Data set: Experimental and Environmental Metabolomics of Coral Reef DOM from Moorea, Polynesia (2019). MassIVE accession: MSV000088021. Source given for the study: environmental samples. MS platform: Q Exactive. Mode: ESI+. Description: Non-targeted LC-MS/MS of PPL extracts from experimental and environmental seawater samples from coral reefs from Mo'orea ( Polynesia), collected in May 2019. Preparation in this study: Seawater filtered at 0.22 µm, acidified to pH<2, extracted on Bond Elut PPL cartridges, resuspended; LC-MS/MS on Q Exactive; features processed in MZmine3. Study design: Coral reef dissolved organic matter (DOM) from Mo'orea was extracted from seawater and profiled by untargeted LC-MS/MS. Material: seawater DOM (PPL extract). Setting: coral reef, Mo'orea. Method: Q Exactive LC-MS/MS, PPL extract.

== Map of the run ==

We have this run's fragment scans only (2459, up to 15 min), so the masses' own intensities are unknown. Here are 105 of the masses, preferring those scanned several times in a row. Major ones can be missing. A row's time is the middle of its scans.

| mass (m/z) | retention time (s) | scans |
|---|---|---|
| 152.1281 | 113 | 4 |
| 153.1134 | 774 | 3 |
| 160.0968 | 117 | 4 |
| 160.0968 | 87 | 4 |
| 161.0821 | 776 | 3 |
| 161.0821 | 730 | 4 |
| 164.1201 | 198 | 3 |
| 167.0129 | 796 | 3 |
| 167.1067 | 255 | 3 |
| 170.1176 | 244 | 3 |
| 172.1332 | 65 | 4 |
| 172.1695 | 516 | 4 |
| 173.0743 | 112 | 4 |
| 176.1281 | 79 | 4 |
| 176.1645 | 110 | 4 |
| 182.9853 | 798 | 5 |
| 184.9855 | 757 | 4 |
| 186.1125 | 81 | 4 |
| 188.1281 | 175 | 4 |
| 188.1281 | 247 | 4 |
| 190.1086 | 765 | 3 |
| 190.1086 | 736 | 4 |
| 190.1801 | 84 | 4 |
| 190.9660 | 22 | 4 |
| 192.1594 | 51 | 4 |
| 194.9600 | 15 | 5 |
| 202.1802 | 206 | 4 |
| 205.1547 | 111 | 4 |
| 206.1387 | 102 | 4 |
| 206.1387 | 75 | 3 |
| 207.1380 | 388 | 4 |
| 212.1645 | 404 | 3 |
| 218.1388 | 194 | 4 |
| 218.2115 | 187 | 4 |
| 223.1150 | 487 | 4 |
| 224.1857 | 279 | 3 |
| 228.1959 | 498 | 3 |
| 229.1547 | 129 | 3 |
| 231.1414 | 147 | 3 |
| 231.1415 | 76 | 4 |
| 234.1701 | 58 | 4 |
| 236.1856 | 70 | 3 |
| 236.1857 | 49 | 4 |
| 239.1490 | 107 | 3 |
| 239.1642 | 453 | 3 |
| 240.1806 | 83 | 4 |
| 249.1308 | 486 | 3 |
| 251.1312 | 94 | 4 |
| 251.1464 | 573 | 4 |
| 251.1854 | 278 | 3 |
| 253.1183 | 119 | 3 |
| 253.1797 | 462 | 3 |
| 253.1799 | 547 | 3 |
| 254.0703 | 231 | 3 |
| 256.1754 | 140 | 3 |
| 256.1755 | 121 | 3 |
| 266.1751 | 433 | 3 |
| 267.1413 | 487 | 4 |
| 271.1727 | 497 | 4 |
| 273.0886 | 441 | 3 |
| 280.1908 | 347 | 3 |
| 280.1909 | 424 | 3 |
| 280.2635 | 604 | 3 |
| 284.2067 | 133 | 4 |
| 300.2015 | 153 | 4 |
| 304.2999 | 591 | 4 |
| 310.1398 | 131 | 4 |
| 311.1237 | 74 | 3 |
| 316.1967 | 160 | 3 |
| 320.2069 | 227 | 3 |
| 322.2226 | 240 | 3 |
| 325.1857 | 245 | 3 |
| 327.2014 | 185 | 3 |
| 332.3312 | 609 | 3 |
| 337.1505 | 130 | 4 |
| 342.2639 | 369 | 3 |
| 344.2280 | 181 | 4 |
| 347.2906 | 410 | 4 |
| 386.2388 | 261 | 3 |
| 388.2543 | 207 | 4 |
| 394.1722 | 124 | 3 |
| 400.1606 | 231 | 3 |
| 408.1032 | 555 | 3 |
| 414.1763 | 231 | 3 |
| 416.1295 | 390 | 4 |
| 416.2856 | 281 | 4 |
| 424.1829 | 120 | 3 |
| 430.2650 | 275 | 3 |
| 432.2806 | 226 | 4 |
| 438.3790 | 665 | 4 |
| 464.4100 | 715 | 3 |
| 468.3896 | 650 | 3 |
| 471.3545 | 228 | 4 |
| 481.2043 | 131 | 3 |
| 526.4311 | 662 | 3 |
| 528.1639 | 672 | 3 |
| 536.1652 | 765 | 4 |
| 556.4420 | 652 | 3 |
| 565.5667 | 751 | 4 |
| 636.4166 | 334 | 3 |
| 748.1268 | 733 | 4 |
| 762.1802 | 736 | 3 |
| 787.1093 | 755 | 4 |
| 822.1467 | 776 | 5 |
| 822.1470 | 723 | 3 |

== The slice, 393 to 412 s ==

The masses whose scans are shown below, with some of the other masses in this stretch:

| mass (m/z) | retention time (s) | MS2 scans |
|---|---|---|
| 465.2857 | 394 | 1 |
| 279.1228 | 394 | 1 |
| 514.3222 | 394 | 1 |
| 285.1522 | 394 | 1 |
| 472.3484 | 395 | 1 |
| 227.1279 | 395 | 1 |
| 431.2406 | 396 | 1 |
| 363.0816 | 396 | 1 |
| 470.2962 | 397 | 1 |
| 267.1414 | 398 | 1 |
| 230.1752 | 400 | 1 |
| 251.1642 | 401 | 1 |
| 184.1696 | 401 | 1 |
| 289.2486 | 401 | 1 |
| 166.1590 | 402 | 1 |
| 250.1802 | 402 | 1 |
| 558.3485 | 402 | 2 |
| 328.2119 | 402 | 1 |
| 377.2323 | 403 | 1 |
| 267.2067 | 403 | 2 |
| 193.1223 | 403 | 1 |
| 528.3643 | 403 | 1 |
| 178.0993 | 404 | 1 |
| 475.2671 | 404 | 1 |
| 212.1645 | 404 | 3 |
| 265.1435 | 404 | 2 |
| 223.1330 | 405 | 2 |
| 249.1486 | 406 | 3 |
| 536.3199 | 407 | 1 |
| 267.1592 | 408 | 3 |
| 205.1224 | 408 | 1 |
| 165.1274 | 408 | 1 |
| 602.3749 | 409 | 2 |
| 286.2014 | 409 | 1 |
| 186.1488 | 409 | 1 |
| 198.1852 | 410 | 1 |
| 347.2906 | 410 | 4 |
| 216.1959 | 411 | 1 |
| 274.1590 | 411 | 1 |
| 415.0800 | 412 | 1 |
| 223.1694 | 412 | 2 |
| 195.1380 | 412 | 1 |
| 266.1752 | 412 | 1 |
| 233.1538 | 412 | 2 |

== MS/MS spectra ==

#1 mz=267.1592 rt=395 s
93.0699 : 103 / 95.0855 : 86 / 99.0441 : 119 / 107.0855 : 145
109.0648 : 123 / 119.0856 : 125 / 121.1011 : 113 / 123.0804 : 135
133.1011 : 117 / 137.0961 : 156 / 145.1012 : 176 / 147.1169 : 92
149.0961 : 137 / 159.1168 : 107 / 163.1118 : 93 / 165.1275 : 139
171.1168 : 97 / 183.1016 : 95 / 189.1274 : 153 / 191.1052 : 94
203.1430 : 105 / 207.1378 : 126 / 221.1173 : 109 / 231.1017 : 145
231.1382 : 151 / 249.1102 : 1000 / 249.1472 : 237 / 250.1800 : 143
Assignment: Ion formula C15H23O4+; adduct and structure open. Confidence 0.99.
Fragment ions:
231.1382: C15H19O2+
221.1173: C13H17O3+
207.1378: C13H19O2+
203.1430: C14H19O+
189.1274: C13H17O+
183.1016: C10H15O3+
171.1168: C13H15+
165.1275: C11H17O+
163.1118: C11H15O+
159.1168: C12H15+
149.0961: C10H13O+
147.1169: C11H15+
145.1012: C11H13+
137.0961: C9H13O+
133.1011: C10H13+
123.0804: C8H11O+
121.1011: C9H13+
119.0856: C9H11+
109.0648: C7H9O+
107.0855: C8H11+
99.0441: C5H7O2+
95.0855: C7H11+
93.0699: C7H9+
Possible structures (probability):
CC1=COC2OC3(C)CCC4C(C)CCC1C24OO3 as [M+H]+ 0.15
Dihydroartemisinin, CC1CCC2C(C)C(O)OC3OC4(C)CCC1C32OO4 as [M+H-H2O]+ 0.06
Deoxyartemisinin, CC1CCC2C(C)C(=O)OC3OC4(C)CCC1C32O4 as [M+H]+ 0.03
other 0.76

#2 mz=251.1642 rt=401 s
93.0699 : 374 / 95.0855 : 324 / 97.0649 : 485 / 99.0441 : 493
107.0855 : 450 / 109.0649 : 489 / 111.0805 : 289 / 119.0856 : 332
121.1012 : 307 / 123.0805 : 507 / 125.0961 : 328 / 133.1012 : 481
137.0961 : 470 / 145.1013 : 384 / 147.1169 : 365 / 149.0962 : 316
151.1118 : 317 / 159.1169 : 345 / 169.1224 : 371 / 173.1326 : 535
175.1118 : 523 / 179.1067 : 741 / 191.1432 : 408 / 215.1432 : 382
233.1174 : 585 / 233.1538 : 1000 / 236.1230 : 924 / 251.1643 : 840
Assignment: Likely formula C15H22O3 ([M+H]+, ion C15H23O3+). Confidence 0.77.
Fragment ions:
251.1643: C15H23O3+ precursor
233.1538: C15H21O2+
215.1432: C15H19O+
191.1432: C13H19O+
179.1067: C11H15O2+
175.1118: C12H15O+
173.1326: C13H17+
169.1224: C10H17O2+
159.1169: C12H15+
151.1118: C10H15O+
149.0962: C10H13O+
147.1169: C11H15+
145.1013: C11H13+
137.0961: C9H13O+
133.1012: C10H13+
125.0961: C8H13O+
123.0805: C8H11O+
121.1012: C9H13+
119.0856: C9H11+
111.0805: C7H11O+
109.0649: C7H9O+
107.0855: C8H11+
99.0441: C5H7O2+
97.0649: C6H9O+
95.0855: C7H11+
93.0699: C7H9+

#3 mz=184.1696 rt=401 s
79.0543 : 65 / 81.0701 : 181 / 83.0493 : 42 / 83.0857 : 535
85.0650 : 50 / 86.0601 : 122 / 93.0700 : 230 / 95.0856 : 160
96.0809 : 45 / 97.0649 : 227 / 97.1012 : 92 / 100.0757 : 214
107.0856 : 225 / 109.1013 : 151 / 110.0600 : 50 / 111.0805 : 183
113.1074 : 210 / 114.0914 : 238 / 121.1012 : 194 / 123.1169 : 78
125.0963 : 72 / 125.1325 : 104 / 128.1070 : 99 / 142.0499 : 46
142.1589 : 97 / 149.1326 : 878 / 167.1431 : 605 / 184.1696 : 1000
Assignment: Ion formula C11H22NO+; adduct and structure open. Confidence 1.00.
Fragment ions:
184.1696: C11H22NO+ precursor
167.1431: C11H19O+
149.1326: C11H17+
142.1589: C9H20N+
128.1070: C7H14NO+
125.1325: C9H17+
125.0963: C8H13O+
123.1169: C9H15+
121.1012: C9H13+
114.0914: C6H12NO+
111.0805: C7H11O+
109.1013: C8H13+
107.0856: C8H11+
100.0757: C5H10NO+
97.1012: C7H13+
97.0649: C6H9O+
96.0809: C6H10N+
95.0856: C7H11+
93.0700: C7H9+
86.0601: C4H8NO+
85.0650: C5H9O+
83.0857: C6H11+
83.0493: C5H7O+
81.0701: C6H9+
79.0543: C6H7+

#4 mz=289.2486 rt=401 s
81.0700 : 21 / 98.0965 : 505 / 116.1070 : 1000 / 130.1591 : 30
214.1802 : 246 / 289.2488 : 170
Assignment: Likely formula C15H32N2O3 ([M+H]+, ion C15H33N2O3+). Confidence 0.87.
Fragment ions:
289.2488: C15H33N2O3+ precursor
214.1802: C12H24NO2+
116.1070: C6H14NO+
98.0965: C6H12N+

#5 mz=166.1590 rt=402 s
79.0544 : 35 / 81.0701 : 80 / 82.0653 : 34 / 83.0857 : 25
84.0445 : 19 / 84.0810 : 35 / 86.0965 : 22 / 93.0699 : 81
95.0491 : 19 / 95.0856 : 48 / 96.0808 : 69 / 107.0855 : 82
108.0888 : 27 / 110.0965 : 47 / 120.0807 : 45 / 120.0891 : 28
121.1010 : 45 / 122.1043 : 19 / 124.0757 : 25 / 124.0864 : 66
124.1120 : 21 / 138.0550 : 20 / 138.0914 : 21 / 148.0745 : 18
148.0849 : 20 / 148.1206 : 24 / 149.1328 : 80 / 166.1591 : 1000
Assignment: Ion formula C11H20N+; adduct and structure open. May be an in-source fragment. Confidence 0.98.
Fragment ions:
166.1591: C11H20N+ precursor
149.1328: C11H17+
124.1120: C8H14N+
121.1010: C9H13+
110.0965: C7H12N+
107.0855: C8H11+
96.0808: C6H10N+
95.0856: C7H11+
93.0699: C7H9+
86.0965: C5H12N+
84.0810: C5H10N+
83.0857: C6H11+
82.0653: C5H8N+
81.0701: C6H9+
79.0544: C6H7+

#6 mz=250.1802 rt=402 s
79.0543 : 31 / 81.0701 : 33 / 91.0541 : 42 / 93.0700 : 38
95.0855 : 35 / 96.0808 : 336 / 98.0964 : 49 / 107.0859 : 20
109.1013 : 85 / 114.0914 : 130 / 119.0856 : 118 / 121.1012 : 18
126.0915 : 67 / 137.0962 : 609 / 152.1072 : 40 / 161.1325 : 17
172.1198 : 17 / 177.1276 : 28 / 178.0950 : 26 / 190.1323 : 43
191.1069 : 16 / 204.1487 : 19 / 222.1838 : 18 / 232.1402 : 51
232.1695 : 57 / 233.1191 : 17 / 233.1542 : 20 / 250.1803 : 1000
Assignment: Ion formula C15H24NO2+; adduct and structure open. Confidence 1.00.
Fragment ions:
250.1803: C15H24NO2+ precursor
232.1695: C15H22NO+
177.1276: C12H17O+
152.1072: C9H14NO+
137.0962: C9H13O+
126.0915: C7H12NO+
119.0856: C9H11+
114.0914: C6H12NO+
109.1013: C8H13+
98.0964: C6H12N+
96.0808: C6H10N+
95.0855: C7H11+
93.0700: C7H9+
91.0541: C7H7+
81.0701: C6H9+
79.0543: C6H7+

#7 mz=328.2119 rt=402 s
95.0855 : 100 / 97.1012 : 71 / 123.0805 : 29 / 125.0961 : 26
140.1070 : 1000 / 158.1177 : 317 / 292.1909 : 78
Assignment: Ion formula C17H30NO5+; adduct and structure open. Confidence 1.00.
Fragment ions:
292.1909: C17H26NO3+
158.1177: C8H16NO2+
140.1070: C8H14NO+
97.1012: C7H13+
95.0855: C7H11+

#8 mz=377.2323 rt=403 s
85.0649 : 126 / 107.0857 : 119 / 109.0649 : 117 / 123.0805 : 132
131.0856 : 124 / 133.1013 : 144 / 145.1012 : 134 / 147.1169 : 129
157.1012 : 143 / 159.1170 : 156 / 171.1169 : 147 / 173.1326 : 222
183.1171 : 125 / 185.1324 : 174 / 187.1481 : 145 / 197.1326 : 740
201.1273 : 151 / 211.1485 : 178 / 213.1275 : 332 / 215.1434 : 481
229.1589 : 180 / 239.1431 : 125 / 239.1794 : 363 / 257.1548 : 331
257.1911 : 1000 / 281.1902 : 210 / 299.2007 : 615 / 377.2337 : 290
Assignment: Likely formula C22H32O5 ([M+H]+, ion C22H33O5+). Confidence 0.92.
Fragment ions:
377.2337: C22H33O5+ precursor
299.2007: C20H27O2+
281.1902: C20H25O+
257.1911: C18H25O+
239.1794: C18H23+
229.1589: C16H21O+
215.1434: C15H19O+
213.1275: C15H17O+
211.1485: C16H19+
201.1273: C14H17O+
197.1326: C15H17+
187.1481: C14H19+
185.1324: C14H17+
183.1171: C14H15+
173.1326: C13H17+
171.1169: C13H15+
159.1170: C12H15+
157.1012: C12H13+
147.1169: C11H15+
145.1012: C11H13+
133.1013: C10H13+
131.0856: C10H11+
123.0805: C8H11O+
109.0649: C7H9O+
107.0857: C8H11+
85.0649: C5H9O+

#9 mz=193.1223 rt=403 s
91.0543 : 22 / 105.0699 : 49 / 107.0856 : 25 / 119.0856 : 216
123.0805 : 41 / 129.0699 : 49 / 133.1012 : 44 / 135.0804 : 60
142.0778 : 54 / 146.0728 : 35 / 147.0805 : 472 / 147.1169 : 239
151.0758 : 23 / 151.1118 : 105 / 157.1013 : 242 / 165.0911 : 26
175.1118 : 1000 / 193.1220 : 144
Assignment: Ion formula C12H17O2+; adduct and structure open. Confidence 1.00.
Fragment ions:
193.1220: C12H17O2+ precursor
175.1118: C12H15O+
157.1013: C12H13+
151.1118: C10H15O+
147.1169: C11H15+
147.0805: C10H11O+
135.0804: C9H11O+
133.1012: C10H13+
129.0699: C10H9+
123.0805: C8H11O+
119.0856: C9H11+
105.0699: C8H9+

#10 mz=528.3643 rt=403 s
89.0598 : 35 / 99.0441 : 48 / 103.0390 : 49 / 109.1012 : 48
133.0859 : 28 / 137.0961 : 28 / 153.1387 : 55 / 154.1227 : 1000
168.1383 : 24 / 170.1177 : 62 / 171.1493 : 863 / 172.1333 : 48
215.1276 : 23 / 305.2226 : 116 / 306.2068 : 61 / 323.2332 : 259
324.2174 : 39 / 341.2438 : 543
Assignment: Likely formula C27H49N3O7 ([M+H]+, ion C27H50N3O7+). A better scan would help confirm this. Confidence 0.78.
Fragment ions:
341.2438: C18H33N2O4+
323.2332: C18H31N2O3+
306.2068: C18H28NO3+
305.2226: C18H29N2O2+
172.1333: C9H18NO2+
171.1493: C9H19N2O+
170.1177: C9H16NO2+
154.1227: C9H16NO+
153.1387: C9H17N2+
109.1012: C8H13+
103.0390: C4H7O3+
99.0441: C5H7O2+

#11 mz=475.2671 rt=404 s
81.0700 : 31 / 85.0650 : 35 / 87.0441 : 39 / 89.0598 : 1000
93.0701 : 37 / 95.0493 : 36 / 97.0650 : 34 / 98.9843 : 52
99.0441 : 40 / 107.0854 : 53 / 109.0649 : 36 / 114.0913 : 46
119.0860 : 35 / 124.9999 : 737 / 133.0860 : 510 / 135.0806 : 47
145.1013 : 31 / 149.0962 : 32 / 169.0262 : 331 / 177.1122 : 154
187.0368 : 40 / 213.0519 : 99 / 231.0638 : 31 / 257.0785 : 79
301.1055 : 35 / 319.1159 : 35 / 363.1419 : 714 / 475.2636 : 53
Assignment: Low-mass fragments fit 133.0860 C6H13O3+, 107.0854 C8H11+, 89.0598 C4H9O2+. Possible markers: 133.0860 (polyethylene glycol unit), 89.0598 (polyethylene glycol unit). Tentative formulas, best first: C25H40NaO7+, score 0.23.

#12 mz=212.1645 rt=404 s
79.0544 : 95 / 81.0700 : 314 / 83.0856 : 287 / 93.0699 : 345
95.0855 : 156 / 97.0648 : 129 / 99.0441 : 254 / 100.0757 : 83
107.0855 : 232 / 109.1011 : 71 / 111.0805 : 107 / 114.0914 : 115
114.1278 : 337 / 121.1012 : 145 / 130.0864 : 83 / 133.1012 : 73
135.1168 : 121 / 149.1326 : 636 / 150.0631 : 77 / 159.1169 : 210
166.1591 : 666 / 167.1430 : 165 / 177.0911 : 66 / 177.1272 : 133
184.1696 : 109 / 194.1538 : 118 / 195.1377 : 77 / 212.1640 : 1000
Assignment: Ion formula C12H22NO2+; adduct and structure open. Confidence 1.00.
Fragment ions:
212.1640: C12H22NO2+ precursor
195.1377: C12H19O2+
194.1538: C12H20NO+
184.1696: C11H22NO+
177.1272: C12H17O+
167.1430: C11H19O+
166.1591: C11H20N+
159.1169: C12H15+
149.1326: C11H17+
135.1168: C10H15+
133.1012: C10H13+
130.0864: C6H12NO2+
121.1012: C9H13+
114.1278: C7H16N+
114.0914: C6H12NO+
111.0805: C7H11O+
109.1011: C8H13+
107.0855: C8H11+
100.0757: C5H10NO+
99.0441: C5H7O2+
97.0648: C6H9O+
95.0855: C7H11+
93.0699: C7H9+
83.0856: C6H11+
81.0700: C6H9+
79.0544: C6H7+

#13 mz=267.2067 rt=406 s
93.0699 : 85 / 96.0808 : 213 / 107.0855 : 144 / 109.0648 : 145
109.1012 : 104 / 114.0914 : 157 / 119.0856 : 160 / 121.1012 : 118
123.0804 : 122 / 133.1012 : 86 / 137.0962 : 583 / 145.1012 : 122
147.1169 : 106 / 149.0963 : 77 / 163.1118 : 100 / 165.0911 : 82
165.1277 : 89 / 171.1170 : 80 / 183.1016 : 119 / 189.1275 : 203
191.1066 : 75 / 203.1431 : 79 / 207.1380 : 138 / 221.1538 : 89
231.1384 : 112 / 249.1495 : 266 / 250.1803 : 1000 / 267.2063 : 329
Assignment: Ion formula C15H27N2O2+; adduct and structure open. Confidence 0.97.
Fragment ions:
267.2063: C15H27N2O2+ precursor
250.1803: C15H24NO2+
221.1538: C14H21O2+
207.1380: C13H19O2+
203.1431: C14H19O+
189.1275: C13H17O+
171.1170: C13H15+
165.1277: C11H17O+
165.0911: C10H13O2+
163.1118: C11H15O+
149.0963: C10H13O+
147.1169: C11H15+
145.1012: C11H13+
137.0962: C9H13O+
133.1012: C10H13+
123.0804: C8H11O+
121.1012: C9H13+
119.0856: C9H11+
114.0914: C6H12NO+
109.1012: C8H13+
109.0648: C7H9O+
107.0855: C8H11+
96.0808: C6H10N+
93.0699: C7H9+

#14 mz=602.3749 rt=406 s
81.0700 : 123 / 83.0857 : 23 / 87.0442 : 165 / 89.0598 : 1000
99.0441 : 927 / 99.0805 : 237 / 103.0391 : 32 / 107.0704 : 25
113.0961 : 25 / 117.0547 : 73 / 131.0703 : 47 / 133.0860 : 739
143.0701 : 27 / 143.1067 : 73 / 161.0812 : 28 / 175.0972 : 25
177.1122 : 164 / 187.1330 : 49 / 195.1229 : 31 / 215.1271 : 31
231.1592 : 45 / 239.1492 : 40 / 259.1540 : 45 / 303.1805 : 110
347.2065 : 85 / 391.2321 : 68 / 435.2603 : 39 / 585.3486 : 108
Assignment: Likely formula C27H52O13 ([M+NH4]+, ion C27H56NO13+). Confidence 1.00.
Fragment ions:
585.3486: C27H53O13+
303.1805: C15H27O6+
259.1540: C13H23O5+
239.1492: C10H23O6+
231.1592: C12H23O4+
187.1330: C10H19O3+
177.1122: C8H17O4+
143.1067: C8H15O2+
133.0860: C6H13O3+
131.0703: C6H11O3+
117.0547: C5H9O3+
99.0805: C6H11O+
99.0441: C5H7O2+
89.0598: C4H9O2+
87.0442: C4H7O2+
81.0700: C6H9+

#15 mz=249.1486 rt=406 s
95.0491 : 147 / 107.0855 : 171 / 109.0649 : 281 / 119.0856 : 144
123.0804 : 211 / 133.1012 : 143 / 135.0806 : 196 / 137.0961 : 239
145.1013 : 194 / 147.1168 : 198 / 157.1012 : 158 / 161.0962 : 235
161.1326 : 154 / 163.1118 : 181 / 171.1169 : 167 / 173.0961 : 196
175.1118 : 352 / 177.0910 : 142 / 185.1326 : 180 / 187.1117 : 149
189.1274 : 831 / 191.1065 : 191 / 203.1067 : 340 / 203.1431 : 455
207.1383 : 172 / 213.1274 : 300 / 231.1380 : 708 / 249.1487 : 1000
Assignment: Ion formula C15H21O3+; adduct and structure open. Confidence 1.00.
Fragment ions:
249.1487: C15H21O3+ precursor
231.1380: C15H19O2+
213.1274: C15H17O+
207.1383: C13H19O2+
203.1431: C14H19O+
203.1067: C13H15O2+
191.1065: C12H15O2+
189.1274: C13H17O+
187.1117: C13H15O+
185.1326: C14H17+
177.0910: C11H13O2+
175.1118: C12H15O+
173.0961: C12H13O+
171.1169: C13H15+
163.1118: C11H15O+
161.1326: C12H17+
161.0962: C11H13O+
157.1012: C12H13+
147.1168: C11H15+
145.1013: C11H13+
137.0961: C9H13O+
135.0806: C9H11O+
133.1012: C10H13+
123.0804: C8H11O+
119.0856: C9H11+
109.0649: C7H9O+
107.0855: C8H11+
95.0491: C6H7O+

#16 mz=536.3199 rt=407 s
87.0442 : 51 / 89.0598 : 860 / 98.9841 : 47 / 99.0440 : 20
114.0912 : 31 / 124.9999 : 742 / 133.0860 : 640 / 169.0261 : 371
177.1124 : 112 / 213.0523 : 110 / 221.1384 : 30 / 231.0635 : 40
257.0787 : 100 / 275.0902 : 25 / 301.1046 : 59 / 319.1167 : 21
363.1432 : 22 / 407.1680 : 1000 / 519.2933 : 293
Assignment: Mass differences fit NH3 to 519.2933. Low-mass fragments fit 133.0860 C6H13O3+, 89.0598 C4H9O2+, 87.0442 C4H7O2+. Possible markers: 133.0860 (polyethylene glycol unit), 89.0598 (polyethylene glycol unit). Tentative formulas, best first: C27H47NNaO8+, score 0.47.

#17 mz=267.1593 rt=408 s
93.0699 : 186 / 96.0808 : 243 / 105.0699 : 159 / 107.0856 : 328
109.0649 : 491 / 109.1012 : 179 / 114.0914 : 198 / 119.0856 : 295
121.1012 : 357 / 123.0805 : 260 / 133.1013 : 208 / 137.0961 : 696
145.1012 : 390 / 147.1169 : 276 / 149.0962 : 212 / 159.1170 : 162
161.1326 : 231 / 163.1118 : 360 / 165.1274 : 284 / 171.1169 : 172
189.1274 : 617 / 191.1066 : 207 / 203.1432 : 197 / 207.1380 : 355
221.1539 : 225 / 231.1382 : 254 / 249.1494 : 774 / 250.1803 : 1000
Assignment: Ion formula C15H23O4+; adduct and structure open. Confidence 1.00.
Fragment ions:
249.1494: C15H21O3+
231.1382: C15H19O2+
221.1539: C14H21O2+
207.1380: C13H19O2+
203.1432: C14H19O+
191.1066: C12H15O2+
189.1274: C13H17O+
171.1169: C13H15+
165.1274: C11H17O+
163.1118: C11H15O+
161.1326: C12H17+
159.1170: C12H15+
149.0962: C10H13O+
147.1169: C11H15+
145.1012: C11H13+
137.0961: C9H13O+
133.1013: C10H13+
123.0805: C8H11O+
121.1012: C9H13+
119.0856: C9H11+
109.1012: C8H13+
109.0649: C7H9O+
107.0856: C8H11+
105.0699: C8H9+
93.0699: C7H9+

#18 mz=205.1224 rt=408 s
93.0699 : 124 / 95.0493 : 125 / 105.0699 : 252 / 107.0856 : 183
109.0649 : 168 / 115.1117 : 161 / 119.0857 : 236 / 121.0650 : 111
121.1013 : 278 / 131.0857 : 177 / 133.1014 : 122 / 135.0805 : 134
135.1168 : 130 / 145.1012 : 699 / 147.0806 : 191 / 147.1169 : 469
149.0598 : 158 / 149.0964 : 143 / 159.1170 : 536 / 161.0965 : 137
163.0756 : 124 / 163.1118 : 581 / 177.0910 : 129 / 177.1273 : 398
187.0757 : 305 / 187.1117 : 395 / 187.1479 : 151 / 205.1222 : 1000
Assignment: Ion formula C13H17O2+; adduct and structure open. Confidence 1.00.
Fragment ions:
205.1222: C13H17O2+ precursor
187.1117: C13H15O+
177.1273: C12H17O+
177.0910: C11H13O2+
163.1118: C11H15O+
163.0756: C10H11O2+
161.0965: C11H13O+
159.1170: C12H15+
149.0964: C10H13O+
149.0598: C9H9O2+
147.1169: C11H15+
147.0806: C10H11O+
145.1012: C11H13+
135.1168: C10H15+
135.0805: C9H11O+
133.1014: C10H13+
131.0857: C10H11+
121.1013: C9H13+
121.0650: C8H9O+
119.0857: C9H11+
109.0649: C7H9O+
107.0856: C8H11+
105.0699: C8H9+
95.0493: C6H7O+
93.0699: C7H9+

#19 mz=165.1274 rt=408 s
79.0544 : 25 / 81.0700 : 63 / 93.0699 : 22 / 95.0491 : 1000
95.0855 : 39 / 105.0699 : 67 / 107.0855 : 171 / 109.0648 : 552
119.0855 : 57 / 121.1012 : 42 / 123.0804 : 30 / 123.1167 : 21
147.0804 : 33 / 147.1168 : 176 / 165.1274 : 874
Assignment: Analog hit: Cashmeran | CC1C(C)(C)C2=C(C(=O)CCC2)C1(C)C | [M+H]+ | delta -42.0470 | -C3H6. So [M+H]+ of C11H16O. Treat the relationship as a lead only.
Fragment ions:
165.1274: C11H17O+ precursor
147.1168: C11H15+
123.0804: C8H11O+
121.1012: C9H13+
119.0855: C9H11+
109.0648: C7H9O+
107.0855: C8H11+
105.0699: C8H9+
95.0855: C7H11+
95.0491: C6H7O+
93.0699: C7H9+
81.0700: C6H9+
79.0544: C6H7+

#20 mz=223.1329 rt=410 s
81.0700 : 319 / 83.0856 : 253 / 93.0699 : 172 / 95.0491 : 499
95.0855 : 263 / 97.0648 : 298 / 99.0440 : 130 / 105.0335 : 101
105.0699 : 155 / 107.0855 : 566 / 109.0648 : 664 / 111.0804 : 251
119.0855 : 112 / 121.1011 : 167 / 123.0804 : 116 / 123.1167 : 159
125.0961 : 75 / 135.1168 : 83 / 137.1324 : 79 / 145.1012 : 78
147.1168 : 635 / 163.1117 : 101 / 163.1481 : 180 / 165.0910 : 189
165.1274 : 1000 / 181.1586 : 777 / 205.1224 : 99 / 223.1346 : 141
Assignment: Likely formula C13H18O3 ([M+H]+, ion C13H19O3+). Confidence 0.75.
Fragment ions:
223.1346: C13H19O3+ precursor
205.1224: C13H17O2+
165.1274: C11H17O+
165.0910: C10H13O2+
163.1117: C11H15O+
147.1168: C11H15+
145.1012: C11H13+
137.1324: C10H17+
135.1168: C10H15+
125.0961: C8H13O+
123.1167: C9H15+
123.0804: C8H11O+
121.1011: C9H13+
119.0855: C9H11+
111.0804: C7H11O+
109.0648: C7H9O+
107.0855: C8H11+
105.0699: C8H9+
105.0335: C7H5O+
99.0440: C5H7O2+
97.0648: C6H9O+
95.0855: C7H11+
95.0491: C6H7O+
93.0699: C7H9+
83.0856: C6H11+
81.0700: C6H9+

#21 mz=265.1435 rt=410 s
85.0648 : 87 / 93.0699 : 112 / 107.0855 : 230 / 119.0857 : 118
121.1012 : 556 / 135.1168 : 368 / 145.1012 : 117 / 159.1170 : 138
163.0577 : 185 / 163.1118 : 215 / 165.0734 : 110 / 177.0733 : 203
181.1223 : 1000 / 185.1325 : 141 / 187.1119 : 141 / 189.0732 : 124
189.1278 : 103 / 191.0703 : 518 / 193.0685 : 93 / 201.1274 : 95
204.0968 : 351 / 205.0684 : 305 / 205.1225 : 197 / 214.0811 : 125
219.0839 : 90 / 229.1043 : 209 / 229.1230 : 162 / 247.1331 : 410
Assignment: Ion formula C15H21O4+; adduct and structure open. Confidence 1.00.
Fragment ions:
247.1331: C15H19O3+
229.1230: C15H17O2+
205.1225: C13H17O2+
201.1274: C14H17O+
191.0703: C11H11O3+
189.1278: C13H17O+
187.1119: C13H15O+
185.1325: C14H17+
181.1223: C11H17O2+
163.1118: C11H15O+
159.1170: C12H15+
145.1012: C11H13+
135.1168: C10H15+
121.1012: C9H13+
119.0857: C9H11+
107.0855: C8H11+
93.0699: C7H9+
85.0648: C5H9O+

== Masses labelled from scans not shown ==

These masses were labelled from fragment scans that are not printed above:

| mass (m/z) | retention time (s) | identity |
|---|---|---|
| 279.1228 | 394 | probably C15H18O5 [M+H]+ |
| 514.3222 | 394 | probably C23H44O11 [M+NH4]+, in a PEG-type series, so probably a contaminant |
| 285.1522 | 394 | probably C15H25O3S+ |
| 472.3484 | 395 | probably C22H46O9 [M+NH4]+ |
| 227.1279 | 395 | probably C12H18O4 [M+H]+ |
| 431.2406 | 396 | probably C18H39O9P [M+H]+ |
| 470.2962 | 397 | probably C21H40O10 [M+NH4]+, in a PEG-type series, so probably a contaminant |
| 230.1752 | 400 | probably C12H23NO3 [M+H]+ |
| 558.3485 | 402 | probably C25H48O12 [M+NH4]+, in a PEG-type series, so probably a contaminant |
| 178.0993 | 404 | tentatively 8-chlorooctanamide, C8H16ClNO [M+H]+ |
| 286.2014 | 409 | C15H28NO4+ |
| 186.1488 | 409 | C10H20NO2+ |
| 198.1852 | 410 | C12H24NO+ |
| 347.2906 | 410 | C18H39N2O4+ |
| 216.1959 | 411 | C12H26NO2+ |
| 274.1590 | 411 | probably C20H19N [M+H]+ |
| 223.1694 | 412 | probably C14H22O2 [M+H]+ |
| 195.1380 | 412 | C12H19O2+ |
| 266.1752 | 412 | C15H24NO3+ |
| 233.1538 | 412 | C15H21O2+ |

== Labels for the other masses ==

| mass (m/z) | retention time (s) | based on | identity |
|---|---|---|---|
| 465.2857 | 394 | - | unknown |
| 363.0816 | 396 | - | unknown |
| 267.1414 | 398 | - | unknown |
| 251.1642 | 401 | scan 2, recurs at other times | probably C15H22O3 [M+H]+ (perhaps background, or a peak's tail) |
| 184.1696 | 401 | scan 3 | C11H22NO+ |
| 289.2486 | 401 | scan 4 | probably C15H32N2O3 [M+H]+ |
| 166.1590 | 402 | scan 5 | C11H20N+ |
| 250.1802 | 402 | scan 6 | C15H24NO2+ |
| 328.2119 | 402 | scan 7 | C17H30NO5+ |
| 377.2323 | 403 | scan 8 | probably C22H32O5 [M+H]+ |
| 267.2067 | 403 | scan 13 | C15H27N2O2+ |
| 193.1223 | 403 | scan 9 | C12H17O2+ |
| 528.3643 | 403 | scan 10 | probably C27H49N3O7 [M+H]+ |
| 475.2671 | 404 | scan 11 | unknown |
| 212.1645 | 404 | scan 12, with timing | probably [M+H-H2O]+ of the molecule that gives 230.1752 (C12H23NO3) |
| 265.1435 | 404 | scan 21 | C15H21O4+ |
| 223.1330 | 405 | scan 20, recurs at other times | probably C13H18O3 [M+H]+ (perhaps background, or a peak's tail) |
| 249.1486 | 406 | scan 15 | C15H21O3+ |
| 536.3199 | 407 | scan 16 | unknown |
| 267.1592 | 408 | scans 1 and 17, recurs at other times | C15H23O4+ (perhaps background, or a peak's tail) |
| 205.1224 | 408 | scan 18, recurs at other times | C13H17O2+ (perhaps background, or a peak's tail) |
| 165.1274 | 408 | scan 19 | probably C11H16O [M+H]+ |
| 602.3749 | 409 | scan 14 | probably C27H52O13 [M+NH4]+, in a PEG-type series, so probably a contaminant |
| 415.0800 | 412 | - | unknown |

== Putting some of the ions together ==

- At 400 s, 2 masses probably come from one molecule, C12H23NO3: 230.1752 [M+H]+ and 212.1645 [M+H-H2O]+.